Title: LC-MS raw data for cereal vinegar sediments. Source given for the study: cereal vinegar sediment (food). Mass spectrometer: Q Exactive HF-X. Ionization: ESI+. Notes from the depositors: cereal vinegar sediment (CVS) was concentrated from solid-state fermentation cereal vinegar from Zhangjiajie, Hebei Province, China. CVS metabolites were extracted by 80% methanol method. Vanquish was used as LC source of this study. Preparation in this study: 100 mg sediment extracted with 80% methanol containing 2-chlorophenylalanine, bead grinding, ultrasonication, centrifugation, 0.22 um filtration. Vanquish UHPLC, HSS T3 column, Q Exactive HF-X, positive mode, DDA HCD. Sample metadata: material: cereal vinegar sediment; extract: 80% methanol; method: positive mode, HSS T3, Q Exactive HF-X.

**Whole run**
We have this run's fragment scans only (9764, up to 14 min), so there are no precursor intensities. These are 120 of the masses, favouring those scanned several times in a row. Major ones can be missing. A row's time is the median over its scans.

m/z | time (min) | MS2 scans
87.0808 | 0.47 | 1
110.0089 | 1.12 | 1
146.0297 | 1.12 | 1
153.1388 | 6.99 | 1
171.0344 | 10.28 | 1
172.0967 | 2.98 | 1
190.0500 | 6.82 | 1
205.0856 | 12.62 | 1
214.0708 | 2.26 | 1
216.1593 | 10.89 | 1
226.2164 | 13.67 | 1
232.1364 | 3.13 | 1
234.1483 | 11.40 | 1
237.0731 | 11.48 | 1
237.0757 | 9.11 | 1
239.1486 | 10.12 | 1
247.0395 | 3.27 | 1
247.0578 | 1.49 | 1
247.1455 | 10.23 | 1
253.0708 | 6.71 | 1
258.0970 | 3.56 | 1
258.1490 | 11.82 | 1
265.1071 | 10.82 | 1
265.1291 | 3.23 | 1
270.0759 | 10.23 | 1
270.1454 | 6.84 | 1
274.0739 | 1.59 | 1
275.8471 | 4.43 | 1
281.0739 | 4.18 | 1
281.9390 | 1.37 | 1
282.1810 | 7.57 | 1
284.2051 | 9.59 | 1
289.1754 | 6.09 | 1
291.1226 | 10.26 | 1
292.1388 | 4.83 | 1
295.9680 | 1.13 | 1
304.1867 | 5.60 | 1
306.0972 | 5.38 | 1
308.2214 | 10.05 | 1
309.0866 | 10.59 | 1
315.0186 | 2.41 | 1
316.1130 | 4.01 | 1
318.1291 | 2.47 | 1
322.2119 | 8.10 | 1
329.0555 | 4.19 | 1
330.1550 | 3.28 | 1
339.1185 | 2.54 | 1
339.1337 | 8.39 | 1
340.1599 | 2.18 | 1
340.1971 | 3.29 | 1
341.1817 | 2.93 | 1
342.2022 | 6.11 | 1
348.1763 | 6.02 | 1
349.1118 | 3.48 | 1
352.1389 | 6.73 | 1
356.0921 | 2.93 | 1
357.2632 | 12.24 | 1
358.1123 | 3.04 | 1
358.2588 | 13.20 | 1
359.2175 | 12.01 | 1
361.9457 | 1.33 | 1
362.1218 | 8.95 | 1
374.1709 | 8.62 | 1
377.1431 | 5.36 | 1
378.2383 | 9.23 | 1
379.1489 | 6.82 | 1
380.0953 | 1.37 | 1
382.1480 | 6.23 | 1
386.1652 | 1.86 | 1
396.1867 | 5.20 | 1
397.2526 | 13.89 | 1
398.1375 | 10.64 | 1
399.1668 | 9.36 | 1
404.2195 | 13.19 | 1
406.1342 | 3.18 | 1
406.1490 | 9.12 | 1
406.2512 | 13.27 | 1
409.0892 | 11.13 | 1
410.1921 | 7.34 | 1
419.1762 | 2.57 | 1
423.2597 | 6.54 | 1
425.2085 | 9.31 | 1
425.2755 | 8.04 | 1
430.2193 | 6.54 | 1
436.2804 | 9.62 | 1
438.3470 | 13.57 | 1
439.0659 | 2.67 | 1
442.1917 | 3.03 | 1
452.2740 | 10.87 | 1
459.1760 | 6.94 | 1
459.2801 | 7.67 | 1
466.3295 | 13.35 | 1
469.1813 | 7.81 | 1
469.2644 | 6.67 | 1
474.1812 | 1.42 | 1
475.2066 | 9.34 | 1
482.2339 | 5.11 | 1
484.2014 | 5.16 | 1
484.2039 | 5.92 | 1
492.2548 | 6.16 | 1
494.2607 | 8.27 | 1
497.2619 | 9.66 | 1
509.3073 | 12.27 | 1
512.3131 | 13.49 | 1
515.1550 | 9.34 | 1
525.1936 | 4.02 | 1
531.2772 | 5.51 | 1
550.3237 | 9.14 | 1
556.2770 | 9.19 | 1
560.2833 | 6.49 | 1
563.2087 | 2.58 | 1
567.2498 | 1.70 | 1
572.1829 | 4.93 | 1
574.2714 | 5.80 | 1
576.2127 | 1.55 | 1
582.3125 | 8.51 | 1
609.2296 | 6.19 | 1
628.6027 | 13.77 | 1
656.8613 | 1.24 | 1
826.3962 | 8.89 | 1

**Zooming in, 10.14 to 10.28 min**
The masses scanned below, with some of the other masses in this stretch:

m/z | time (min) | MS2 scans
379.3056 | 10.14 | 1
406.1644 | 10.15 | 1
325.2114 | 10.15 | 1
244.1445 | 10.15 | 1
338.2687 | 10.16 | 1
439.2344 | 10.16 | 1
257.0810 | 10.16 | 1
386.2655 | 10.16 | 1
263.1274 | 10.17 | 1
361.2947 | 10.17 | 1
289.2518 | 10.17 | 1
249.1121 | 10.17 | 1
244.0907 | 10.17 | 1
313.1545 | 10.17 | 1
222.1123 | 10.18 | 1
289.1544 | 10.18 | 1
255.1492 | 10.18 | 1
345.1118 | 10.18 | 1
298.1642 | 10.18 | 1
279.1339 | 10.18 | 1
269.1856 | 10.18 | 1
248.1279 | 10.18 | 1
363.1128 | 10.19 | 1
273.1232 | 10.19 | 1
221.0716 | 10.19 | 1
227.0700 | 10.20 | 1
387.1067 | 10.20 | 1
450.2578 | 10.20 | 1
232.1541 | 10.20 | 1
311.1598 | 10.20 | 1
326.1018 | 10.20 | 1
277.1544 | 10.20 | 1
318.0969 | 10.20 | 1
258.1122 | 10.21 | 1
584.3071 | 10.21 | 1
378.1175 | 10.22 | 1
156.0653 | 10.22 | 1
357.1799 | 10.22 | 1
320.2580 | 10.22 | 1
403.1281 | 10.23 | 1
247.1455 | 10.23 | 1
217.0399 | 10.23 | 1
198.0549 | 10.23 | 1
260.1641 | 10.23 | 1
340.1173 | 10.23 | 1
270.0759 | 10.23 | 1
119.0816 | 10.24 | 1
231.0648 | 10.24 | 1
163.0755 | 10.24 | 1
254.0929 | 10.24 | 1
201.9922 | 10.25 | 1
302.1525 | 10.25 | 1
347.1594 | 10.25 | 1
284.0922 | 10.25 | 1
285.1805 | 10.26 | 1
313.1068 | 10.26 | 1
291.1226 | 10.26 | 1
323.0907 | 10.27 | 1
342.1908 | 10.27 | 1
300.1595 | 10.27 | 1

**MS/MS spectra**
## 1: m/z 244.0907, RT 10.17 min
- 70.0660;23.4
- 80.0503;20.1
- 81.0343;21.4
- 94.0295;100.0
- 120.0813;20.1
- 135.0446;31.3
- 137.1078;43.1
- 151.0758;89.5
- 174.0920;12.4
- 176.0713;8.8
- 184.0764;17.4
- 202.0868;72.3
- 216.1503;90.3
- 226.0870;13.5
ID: Low-mass fragments fit 80.0503 C5H6N+.

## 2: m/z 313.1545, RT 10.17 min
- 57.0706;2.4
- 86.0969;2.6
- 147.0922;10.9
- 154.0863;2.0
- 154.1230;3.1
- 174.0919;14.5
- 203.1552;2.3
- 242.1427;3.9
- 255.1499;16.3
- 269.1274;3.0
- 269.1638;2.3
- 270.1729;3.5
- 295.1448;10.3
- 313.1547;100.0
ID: C18H21N2O3+; most likely C18H20N2O3 as [M+H]+. No structure assigned. (p = 0.85).
Assigned peaks: 57.0706 C4H9+; 86.0969 C5H12N+; 147.0922 C9H11N2+ (loss of C9H10O3); 154.0863 C8H12NO2+ (loss of C10H9NO); 154.1230 C9H16NO+ (loss of C9H5NO2); 174.0919 C11H12NO+ (loss of C7H9NO2); 242.1427 C15H18N2O+•; 255.1499 C16H19N2O+ (loss of C2H2O2); 295.1448 C18H19N2O2+ (loss of H2O); 313.1547 precursor

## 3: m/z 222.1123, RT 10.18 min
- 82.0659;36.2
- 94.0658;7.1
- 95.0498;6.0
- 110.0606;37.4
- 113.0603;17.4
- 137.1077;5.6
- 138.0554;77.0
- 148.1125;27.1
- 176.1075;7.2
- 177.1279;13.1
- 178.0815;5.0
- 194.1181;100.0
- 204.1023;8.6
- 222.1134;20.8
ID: C12H16NO3+; most likely C12H15NO3 as [M+H]+. No structure assigned. (p = 0.79).
Possible structures for C12H15NO3 [M+H]+ (probability): CCC(C)C1C(=O)OCc2ccc(C=O)n21: 42%; Cc1ccc(C=O)n1C1C(=O)OC(C)C1C (in silico): 3%; not listed: 55%
Assigned peaks: 82.0659 C5H8N+ (loss of C7H8O3); 94.0658 C6H8N+ (loss of C6H8O3); 95.0498 C6H7O+ (loss of C6H9NO2); 110.0606 C6H8NO+ (loss of C6H8O2); 113.0603 C6H9O2+ (loss of C6H7NO); 138.0554 C7H8NO2+ (loss of C5H8O); 148.1125 C10H14N+ (loss of C2H2O3); 176.1075 C11H14NO+ (loss of CH2O2); 194.1181 C11H16NO2+ (loss of CO); 204.1023 C12H14NO2+ (loss of H2O); 222.1134 precursor

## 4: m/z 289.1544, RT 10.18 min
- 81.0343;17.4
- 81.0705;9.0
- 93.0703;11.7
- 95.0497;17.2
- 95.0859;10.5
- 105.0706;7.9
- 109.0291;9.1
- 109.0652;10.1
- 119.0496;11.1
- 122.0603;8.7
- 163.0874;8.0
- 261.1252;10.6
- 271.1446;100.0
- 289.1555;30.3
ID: The ion is C16H21N2O3+. (p = 0.99).
Assigned peaks: 81.0343 C5H5O+; 81.0705 C6H9+; 93.0703 C7H9+ (loss of C9H12N2O3); 95.0497 C6H7O+ (loss of C10H14N2O2); 95.0859 C7H11+ (loss of C9H10N2O3); 105.0706 C8H9+ (loss of C8H12N2O3); 109.0291 C6H5O2+ (loss of C10H16N2O); 109.0652 C7H9O+ (loss of C9H12N2O2); 119.0496 C8H7O+ (loss of C8H14N2O2); 122.0603 C7H8NO+ (loss of C9H13NO2); 163.0874 C9H11N2O+ (loss of C7H10O2); 261.1252 C14H17N2O3+ (loss of C2H4); 271.1446 C16H19N2O2+ (loss of H2O); 289.1555 precursor

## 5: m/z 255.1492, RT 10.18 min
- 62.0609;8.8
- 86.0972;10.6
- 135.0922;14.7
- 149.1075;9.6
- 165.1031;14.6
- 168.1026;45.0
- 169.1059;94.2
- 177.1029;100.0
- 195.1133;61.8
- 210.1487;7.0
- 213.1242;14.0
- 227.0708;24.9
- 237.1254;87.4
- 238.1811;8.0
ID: Losses from the precursor: C6H6 to 177.1029. Low-mass fragments fit 165.1031 C9H13N2O+, 149.1075 C9H13N2+, 135.0922 C8H11N2+, 86.0972 C5H12N+, 62.0609 C2H8NO+.

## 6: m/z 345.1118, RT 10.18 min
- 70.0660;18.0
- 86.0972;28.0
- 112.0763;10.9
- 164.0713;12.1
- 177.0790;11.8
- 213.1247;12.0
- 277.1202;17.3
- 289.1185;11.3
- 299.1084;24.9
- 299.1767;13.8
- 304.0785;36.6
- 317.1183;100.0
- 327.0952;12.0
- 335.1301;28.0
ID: Losses from the precursor: CO to 317.1183, CH2O2 to 299.1084. Low-mass fragments fit 112.0763 C6H10NO+, 86.0972 C5H12N+, 70.0660 C4H8N+. Possible markers: 86.0972 (leucine or isoleucine immonium), 70.0660 (proline immonium).

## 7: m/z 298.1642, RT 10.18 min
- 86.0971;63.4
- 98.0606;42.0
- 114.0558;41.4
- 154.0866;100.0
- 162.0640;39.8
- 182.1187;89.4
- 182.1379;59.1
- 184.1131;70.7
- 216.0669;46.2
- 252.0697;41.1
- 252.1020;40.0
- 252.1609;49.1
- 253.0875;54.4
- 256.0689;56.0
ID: Best ion formula, uncertain: C15H24NO5+. (p = 0.89).
Assigned peaks: 86.0971 C5H12N+; 98.0606 C5H8NO+; 114.0558 C5H8NO2+ (loss of C10H16O3); 154.0866 C8H12NO2+ (loss of C7H12O3); 182.1187 C10H16NO2+ (loss of C5H8O3); 184.1131 C13H14N+; 252.1609 C14H22NO3+ (loss of CH2O2)

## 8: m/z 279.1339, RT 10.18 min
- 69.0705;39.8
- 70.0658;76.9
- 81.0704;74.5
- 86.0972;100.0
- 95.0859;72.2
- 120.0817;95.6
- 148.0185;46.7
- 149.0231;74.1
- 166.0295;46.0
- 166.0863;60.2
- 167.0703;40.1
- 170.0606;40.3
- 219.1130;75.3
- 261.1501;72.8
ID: Best ion formula, uncertain: C14H19N2O4+. This scan alone may not settle the call. (p = 0.79).
Assigned peaks: 69.0705 C5H9+; 70.0658 C4H8N+; 81.0704 C6H9+ (loss of C8H10N2O4); 86.0972 C5H12N+ (loss of C9H7NO4); 95.0859 C7H11+ (loss of C7H8N2O4); 120.0817 C8H10N+ (loss of C6H9NO4); 149.0231 C8H5O3+ (loss of C6H14N2O); 166.0863 C9H12NO2+ (loss of C5H7NO2); 167.0703 C9H11O3+ (loss of C5H8N2O); 170.0606 C11H8NO+; 219.1130 C12H15N2O2+ (loss of C2H4O2)

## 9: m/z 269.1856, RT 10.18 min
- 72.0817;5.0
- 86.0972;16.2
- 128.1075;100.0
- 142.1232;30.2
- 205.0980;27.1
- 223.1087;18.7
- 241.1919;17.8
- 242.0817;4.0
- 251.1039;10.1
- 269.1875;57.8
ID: Best ion formula, uncertain: C14H25N2O3+. (p = 0.84).
Assigned peaks: 72.0817 C4H10N+ (loss of C10H15NO3); 86.0972 C5H12N+ (loss of C9H13NO3); 128.1075 C7H14NO+ (loss of C7H11NO2); 142.1232 C8H16NO+ (loss of C6H9NO2); 241.1919 C13H25N2O2+ (loss of CO); 269.1875 precursor

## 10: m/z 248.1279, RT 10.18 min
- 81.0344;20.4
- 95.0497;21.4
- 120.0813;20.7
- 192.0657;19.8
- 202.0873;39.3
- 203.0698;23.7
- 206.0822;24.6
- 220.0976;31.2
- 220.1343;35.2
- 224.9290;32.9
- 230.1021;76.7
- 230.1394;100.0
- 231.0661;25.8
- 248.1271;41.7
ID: Best ion formula, uncertain: C14H18NO3+. (p = 0.84).
Assigned peaks: 81.0344 C5H5O+ (loss of C9H13NO2); 95.0497 C6H7O+ (loss of C8H11NO2); 120.0813 C8H10N+ (loss of C6H8O3); 192.0657 C10H10NO3+ (loss of C4H8); 202.0873 C12H12NO2+ (loss of C2H6O); 206.0822 C11H12NO3+ (loss of C3H6); 220.0976 C12H14NO3+ (loss of C2H4); 220.1343 C13H18NO2+ (loss of CO); 248.1271 precursor

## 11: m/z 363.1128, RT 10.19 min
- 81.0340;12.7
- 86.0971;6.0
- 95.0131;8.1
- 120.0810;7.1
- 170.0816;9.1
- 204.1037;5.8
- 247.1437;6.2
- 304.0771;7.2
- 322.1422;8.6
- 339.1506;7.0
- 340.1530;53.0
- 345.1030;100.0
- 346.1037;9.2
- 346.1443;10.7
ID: Losses from the precursor: H2O to 345.1030. Low-mass fragments fit 170.0816 C8H12NO3+, 120.0810 C8H10N+, 95.0131 C5H3O2+, 86.0971 C5H12N+, 81.0340 C5H5O+.

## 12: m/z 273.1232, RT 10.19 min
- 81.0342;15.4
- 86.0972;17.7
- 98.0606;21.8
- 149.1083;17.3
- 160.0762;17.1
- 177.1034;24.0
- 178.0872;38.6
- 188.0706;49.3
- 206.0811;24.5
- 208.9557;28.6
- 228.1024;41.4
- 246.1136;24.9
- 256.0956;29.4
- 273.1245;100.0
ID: Best ion formula, uncertain: C15H17N2O3+. (p = 0.84).
Assigned peaks: 81.0342 C5H5O+ (loss of C10H12N2O2); 86.0972 C5H12N+ (loss of C10H5NO3); 98.0606 C5H8NO+ (loss of C10H9NO2); 149.1083 C9H13N2+ (loss of C6H4O3); 160.0762 C10H10NO+ (loss of C5H7NO2); 177.1034 C10H13N2O+ (loss of C5H4O2); 178.0872 C10H12NO2+ (loss of C5H5NO); 188.0706 C11H10NO2+ (loss of C4H7NO); 228.1024 C14H14NO2+ (loss of CH3NO); 246.1136 C14H16NO3+ (loss of HCN); 273.1245 precursor

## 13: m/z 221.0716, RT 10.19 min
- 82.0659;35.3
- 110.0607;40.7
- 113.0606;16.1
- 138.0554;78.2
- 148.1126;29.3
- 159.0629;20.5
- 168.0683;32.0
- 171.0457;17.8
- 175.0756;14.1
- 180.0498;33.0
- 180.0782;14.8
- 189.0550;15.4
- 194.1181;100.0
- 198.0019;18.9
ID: Low-mass fragments fit 113.0606 C6H9O2+, 82.0659 C5H8N+.

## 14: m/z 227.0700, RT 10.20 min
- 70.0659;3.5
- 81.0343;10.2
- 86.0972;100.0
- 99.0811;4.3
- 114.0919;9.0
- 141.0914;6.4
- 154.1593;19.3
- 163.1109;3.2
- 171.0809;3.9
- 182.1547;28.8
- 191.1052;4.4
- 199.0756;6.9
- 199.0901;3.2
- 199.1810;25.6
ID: Low-mass fragments fit 86.0972 C5H12N+, 81.0343 C5H5O+. Possible markers: 86.0972 (leucine or isoleucine immonium).

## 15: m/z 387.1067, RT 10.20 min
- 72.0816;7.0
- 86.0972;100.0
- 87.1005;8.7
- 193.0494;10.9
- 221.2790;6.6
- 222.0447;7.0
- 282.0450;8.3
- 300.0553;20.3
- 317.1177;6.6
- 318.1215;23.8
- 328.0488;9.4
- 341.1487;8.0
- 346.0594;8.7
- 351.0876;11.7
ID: Losses from the precursor: 2 H2O to 351.0876. Low-mass fragments fit 86.0972 C5H12N+, 72.0816 C4H10N+. Possible markers: 86.0972 (leucine or isoleucine immonium).

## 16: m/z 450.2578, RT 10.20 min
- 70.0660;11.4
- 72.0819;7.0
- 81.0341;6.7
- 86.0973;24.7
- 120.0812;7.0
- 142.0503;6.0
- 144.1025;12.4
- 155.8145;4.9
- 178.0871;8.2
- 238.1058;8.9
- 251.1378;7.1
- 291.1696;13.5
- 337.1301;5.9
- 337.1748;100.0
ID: Low-mass fragments fit 144.1025 C7H14NO2+, 142.0503 C6H8NO3+, 120.0812 C8H10N+, 86.0973 C5H12N+, 81.0341 C5H5O+, 70.0660 C4H8N+. Possible markers: 86.0973 (leucine or isoleucine immonium).

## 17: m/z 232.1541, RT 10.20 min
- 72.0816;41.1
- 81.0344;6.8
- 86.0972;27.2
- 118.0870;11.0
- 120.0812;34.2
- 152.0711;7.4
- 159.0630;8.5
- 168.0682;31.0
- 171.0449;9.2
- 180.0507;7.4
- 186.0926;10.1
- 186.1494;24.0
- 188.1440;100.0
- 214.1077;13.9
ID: The ion is C11H22NO4+.

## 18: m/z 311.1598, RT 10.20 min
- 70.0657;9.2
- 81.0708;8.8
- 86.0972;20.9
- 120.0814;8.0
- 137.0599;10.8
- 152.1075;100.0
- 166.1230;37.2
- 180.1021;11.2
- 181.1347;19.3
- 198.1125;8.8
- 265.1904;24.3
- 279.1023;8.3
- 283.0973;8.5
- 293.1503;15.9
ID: Best ion formula, uncertain: C15H23N2O5+. (p = 0.57).
Assigned peaks: 70.0657 C4H8N+; 81.0708 C6H9+; 86.0972 C5H12N+; 120.0814 C8H10N+ (loss of C7H13NO5); 137.0599 C8H9O2+ (loss of C7H14N2O3); 152.1075 C9H14NO+ (loss of C6H9NO4); 166.1230 C10H16NO+ (loss of C5H7NO4); 180.1021 C10H14NO2+ (loss of C5H9NO3); 181.1347 C10H17N2O+ (loss of C5H6O4); 198.1125 C10H16NO3+ (loss of C5H7NO2); 293.1503 C15H21N2O4+ (loss of H2O)

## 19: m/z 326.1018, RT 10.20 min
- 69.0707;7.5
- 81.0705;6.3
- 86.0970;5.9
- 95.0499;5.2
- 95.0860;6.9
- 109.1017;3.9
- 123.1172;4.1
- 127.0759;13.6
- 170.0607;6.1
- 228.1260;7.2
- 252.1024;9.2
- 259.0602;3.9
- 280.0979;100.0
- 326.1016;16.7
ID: C18H16NO5+; most likely C18H15NO5 as [M+H]+. No structure assigned. (p = 0.81).
Assigned peaks: 69.0707 C5H9+; 81.0705 C6H9+; 95.0499 C6H7O+; 170.0607 C11H8NO+ (loss of C7H8O4); 252.1024 C16H14NO2+ (loss of C2H2O3); 280.0979 C17H14NO3+ (loss of CH2O2); 326.1016 precursor

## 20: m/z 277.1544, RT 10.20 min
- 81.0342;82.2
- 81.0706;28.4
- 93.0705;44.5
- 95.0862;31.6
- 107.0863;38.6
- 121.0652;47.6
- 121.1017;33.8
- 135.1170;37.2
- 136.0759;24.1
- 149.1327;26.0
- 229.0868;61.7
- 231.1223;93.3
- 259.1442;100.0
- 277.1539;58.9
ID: Best ion formula, uncertain: C15H21N2O3+. (p = 0.86).
Assigned peaks: 81.0342 C5H5O+ (loss of C10H16N2O2); 81.0706 C6H9+ (loss of C9H12N2O3); 93.0705 C7H9+ (loss of C8H12N2O3); 95.0862 C7H11+ (loss of C8H10N2O3); 107.0863 C8H11+ (loss of C7H10N2O3); 121.0652 C8H9O+ (loss of C7H12N2O2); 121.1017 C9H13+ (loss of C6H8N2O3); 135.1170 C10H15+ (loss of C5H6N2O3); 136.0759 C8H10NO+ (loss of C7H11NO2); 149.1327 C11H17+ (loss of C4H4N2O3); 277.1539 precursor

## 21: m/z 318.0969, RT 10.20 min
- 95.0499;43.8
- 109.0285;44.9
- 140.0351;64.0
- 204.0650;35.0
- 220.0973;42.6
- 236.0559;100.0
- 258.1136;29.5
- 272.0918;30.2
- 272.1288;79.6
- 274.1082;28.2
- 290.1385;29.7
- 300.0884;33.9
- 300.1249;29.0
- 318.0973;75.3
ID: C16H16NO6+; most likely C16H15NO6 as [M+H]+. No structure assigned. (p = 0.83).
Assigned peaks: 95.0499 C6H7O+; 109.0285 C6H5O2+; 140.0351 C6H6NO3+ (loss of C10H10O3); 220.0973 C12H14NO3+ (loss of C4H2O3); 236.0559 C11H10NO5+ (loss of C5H6O); 274.1082 C15H16NO4+ (loss of CO2); 300.0884 C16H14NO5+ (loss of H2O); 318.0973 precursor

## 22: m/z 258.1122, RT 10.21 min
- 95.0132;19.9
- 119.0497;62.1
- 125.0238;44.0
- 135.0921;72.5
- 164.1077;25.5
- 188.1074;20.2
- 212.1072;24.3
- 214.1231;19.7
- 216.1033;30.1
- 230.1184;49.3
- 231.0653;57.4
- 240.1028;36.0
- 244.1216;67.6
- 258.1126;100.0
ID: The ion is C15H16NO3+. This scan alone may not settle the call. (p = 0.93).
Possible structures for C15H15NO3 [M+H]+ (probability): tolmetin, Cc1ccc(C(=O)c2ccc(CC(=O)O)n2C)cc1: 18%; not listed: 82%
Assigned peaks: 95.0132 C5H3O2+ (loss of C10H13NO); 119.0497 C8H7O+ (loss of C7H9NO2); 125.0238 C6H5O3+ (loss of C9H11N); 188.1074 C12H14NO+ (loss of C3H2O2); 212.1072 C14H14NO+ (loss of CH2O2); 214.1231 C14H16NO+ (loss of CO2); 216.1033 C13H14NO2+ (loss of C2H2O); 230.1184 C14H16NO2+ (loss of CO); 240.1028 C15H14NO2+ (loss of H2O); 258.1126 precursor

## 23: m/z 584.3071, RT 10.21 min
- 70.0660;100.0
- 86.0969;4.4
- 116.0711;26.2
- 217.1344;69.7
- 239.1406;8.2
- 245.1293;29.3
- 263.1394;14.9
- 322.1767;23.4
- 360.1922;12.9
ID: C30H42N5O7+; most likely C30H41N5O7 as [M+H]+. No structure assigned. (p = 0.99). Likely class: Polypeptides.
Possible structures for C30H41N5O7 [M+H]+ (probability): CCC(C)C(NC(=O)C1CCC(=O)N1)C(=O)N1CCCC1C(=O)NC(Cc1ccccc1)C(=O)N1CCCC1C(=O)O (in silico): 12%; not listed: 88%
Assigned peaks: 70.0660 C4H8N+; 86.0969 C5H12N+; 116.0711 C5H10NO2+; 217.1344 C13H17N2O+; 239.1406 C12H19N2O3+; 245.1293 C14H17N2O2+; 263.1394 C14H19N2O3+; 322.1767 C16H24N3O4+; 360.1922 C19H26N3O4+

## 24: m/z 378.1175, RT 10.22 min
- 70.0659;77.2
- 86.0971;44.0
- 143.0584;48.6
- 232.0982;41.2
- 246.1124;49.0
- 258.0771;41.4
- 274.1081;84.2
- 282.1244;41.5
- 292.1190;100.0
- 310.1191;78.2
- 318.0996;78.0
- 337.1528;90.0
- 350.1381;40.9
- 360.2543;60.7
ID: Losses from the precursor: C3H2O3 to 292.1190. Low-mass fragments fit 86.0971 C5H12N+, 70.0659 C4H8N+. Possible markers: 86.0971 (leucine or isoleucine immonium), 70.0659 (proline immonium).

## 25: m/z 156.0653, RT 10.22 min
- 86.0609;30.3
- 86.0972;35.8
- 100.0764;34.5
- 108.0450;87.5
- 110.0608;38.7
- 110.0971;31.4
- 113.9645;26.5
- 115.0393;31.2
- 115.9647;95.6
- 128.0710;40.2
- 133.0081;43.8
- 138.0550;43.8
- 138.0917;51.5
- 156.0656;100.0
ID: Best ion formula, uncertain: C7H10NO3+. The call may need more than this one scan.

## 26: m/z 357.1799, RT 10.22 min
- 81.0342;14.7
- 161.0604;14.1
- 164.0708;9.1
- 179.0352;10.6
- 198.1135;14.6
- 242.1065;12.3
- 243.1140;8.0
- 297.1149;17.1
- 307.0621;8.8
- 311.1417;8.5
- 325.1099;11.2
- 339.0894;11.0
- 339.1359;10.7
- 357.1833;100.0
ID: Low-mass fragments fit 81.0342 C5H5O+.

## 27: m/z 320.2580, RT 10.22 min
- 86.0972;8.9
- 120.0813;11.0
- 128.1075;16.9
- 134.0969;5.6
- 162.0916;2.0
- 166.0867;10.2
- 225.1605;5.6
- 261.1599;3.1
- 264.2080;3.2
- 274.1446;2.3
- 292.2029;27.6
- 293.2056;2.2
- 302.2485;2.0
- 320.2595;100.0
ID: C20H34NO2+; most likely C20H33NO2 as [M+H]+. No structure assigned. (p = 0.84).
Assigned peaks: 86.0972 C5H12N+; 120.0813 C8H10N+; 128.1075 C7H14NO+ (loss of C13H20O); 134.0969 C9H12N+ (loss of C11H22O2); 162.0916 C10H12NO+ (loss of C10H22O); 166.0867 C9H12NO2+ (loss of C11H22); 302.2485 C20H32NO+ (loss of H2O); 320.2595 precursor

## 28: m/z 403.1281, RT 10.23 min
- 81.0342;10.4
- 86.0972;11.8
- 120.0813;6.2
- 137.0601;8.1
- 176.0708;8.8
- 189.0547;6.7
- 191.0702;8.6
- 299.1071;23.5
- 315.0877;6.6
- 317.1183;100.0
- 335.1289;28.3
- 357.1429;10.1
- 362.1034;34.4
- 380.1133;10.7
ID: Low-mass fragments fit 120.0813 C8H10N+, 86.0972 C5H12N+, 81.0342 C5H5O+. Ranked ion formulas (unconfirmed): C15H23N4O7S+ 0.23.

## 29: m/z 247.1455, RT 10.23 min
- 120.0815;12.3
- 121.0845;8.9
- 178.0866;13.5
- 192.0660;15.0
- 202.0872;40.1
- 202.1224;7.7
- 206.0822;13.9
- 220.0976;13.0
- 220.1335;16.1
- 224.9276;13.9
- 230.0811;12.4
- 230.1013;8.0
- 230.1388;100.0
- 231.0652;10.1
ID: Low-mass fragments fit 120.0815 C8H10N+.

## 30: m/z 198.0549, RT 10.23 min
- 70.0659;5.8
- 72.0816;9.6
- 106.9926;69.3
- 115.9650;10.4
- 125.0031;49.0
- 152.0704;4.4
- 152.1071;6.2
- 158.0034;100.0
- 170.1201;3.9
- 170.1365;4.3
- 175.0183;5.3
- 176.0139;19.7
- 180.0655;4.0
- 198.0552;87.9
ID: Losses from the precursor: C3H9NO2 to 106.9926. Low-mass fragments fit 72.0816 C4H10N+, 70.0659 C4H8N+.

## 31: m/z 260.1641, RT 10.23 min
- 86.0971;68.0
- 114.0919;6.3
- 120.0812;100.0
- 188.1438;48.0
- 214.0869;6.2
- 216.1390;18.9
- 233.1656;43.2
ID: The ion is C16H22NO2+. (p = 0.94). Likely class: Carboxylic acids and derivatives.
Assigned peaks: 86.0971 C5H12N+ (loss of C11H10O2); 114.0919 C6H12NO+ (loss of C10H10O); 120.0812 C8H10N+ (loss of C8H12O2); 188.1438 C13H18N+ (loss of C3H4O2); 216.1390 C14H18NO+ (loss of C2H4O)

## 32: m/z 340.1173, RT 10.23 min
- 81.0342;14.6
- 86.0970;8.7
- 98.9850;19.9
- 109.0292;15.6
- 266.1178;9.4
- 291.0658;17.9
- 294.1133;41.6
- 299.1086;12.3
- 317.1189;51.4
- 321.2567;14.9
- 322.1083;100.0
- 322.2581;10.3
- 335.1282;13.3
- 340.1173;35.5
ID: Losses from the precursor: H2O to 322.1083, CH2O2 to 294.1133. Low-mass fragments fit 109.0292 C6H5O2+, 86.0970 C5H12N+, 81.0342 C5H5O+.

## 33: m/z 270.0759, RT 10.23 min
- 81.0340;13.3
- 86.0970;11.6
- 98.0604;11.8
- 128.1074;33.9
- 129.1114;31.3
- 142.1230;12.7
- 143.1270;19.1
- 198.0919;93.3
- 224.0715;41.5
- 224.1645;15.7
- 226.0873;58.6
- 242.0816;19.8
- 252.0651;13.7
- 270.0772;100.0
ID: The ion is C15H12NO4+. (p = 0.98).
Assigned peaks: 81.0340 C5H5O+ (loss of C10H7NO3); 198.0919 C13H12NO+ (loss of C2O3); 224.0715 C14H10NO2+ (loss of CH2O2); 226.0873 C14H12NO2+ (loss of CO2); 242.0816 C14H12NO3+ (loss of CO); 270.0772 precursor

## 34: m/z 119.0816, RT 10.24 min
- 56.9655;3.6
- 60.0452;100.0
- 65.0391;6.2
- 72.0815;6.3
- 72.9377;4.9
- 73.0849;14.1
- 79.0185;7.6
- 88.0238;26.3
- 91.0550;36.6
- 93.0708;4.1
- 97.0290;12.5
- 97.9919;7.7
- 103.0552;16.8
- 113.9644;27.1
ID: Best ion formula, uncertain: C4H11N2O2+. Another ion of the same compound would help confirm this. Much of the strong signal is not assigned to this ion.

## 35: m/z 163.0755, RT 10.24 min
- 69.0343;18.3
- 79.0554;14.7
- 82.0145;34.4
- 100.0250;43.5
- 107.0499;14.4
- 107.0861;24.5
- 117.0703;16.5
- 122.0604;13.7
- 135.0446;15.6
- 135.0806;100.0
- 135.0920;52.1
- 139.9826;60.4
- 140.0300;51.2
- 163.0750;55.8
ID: The ion is C10H11O2+.

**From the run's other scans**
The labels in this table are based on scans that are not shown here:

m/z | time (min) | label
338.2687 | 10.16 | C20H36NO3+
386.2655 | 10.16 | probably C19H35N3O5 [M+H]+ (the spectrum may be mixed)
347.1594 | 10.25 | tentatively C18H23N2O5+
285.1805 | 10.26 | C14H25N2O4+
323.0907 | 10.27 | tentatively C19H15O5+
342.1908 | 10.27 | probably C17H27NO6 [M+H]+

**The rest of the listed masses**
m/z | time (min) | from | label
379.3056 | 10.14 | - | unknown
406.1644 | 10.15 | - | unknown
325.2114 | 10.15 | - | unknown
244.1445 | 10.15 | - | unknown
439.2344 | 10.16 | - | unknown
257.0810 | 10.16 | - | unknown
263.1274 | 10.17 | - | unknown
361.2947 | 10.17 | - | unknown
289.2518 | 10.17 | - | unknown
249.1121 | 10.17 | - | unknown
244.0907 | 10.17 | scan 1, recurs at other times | unknown (perhaps background, or a peak's tail)
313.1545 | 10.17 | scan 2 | probably C18H20N2O3 [M+H]+
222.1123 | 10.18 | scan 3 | probably C12H15NO3 [M+H]+
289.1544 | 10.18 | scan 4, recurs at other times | C16H21N2O3+ (perhaps background, or a peak's tail)
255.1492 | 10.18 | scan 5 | unknown
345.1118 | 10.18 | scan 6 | unknown
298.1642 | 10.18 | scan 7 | tentatively C15H24NO5+
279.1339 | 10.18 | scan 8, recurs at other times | tentatively C14H19N2O4+ (perhaps background, or a peak's tail)
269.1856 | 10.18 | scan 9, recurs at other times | tentatively C14H25N2O3+ (perhaps background, or a peak's tail)
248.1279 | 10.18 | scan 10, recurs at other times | tentatively C14H18NO3+ (perhaps background, or a peak's tail)
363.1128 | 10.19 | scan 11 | unknown
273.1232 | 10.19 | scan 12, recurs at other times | tentatively C15H17N2O3+ (perhaps background, or a peak's tail)
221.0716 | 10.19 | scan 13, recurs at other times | unknown (perhaps background, or a peak's tail)
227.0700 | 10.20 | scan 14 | unknown
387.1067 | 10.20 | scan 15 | unknown
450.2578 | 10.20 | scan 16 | unknown
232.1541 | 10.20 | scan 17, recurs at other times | probably C11H22NO4+ (perhaps background, or a peak's tail)
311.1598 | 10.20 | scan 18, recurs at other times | tentatively C15H23N2O5+ (perhaps background, or a peak's tail)
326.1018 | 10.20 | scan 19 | probably C18H15NO5 [M+H]+
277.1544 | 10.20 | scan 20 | tentatively C15H21N2O3+
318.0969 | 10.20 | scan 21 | probably C16H15NO6 [M+H]+
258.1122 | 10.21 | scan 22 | probably C15H16NO3+
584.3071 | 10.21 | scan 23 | probably C30H41N5O7 [M+H]+
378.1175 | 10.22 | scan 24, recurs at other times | unknown (perhaps background, or a peak's tail)
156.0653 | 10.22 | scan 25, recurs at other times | tentatively C7H10NO3+ (perhaps background, or a peak's tail)
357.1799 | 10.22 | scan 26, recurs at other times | unknown (perhaps background, or a peak's tail)
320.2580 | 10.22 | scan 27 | probably C20H33NO2 [M+H]+
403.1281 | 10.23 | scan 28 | unknown
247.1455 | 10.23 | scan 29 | unknown
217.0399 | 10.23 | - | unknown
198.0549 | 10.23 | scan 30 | unknown
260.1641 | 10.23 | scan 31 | C16H22NO2+
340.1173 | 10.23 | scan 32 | unknown
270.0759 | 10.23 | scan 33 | C15H12NO4+
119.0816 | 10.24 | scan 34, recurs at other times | tentatively C4H11N2O2+ (the spectrum may be mixed) (perhaps background, or a peak's tail)
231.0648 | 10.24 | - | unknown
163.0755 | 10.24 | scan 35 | probably C10H11O2+
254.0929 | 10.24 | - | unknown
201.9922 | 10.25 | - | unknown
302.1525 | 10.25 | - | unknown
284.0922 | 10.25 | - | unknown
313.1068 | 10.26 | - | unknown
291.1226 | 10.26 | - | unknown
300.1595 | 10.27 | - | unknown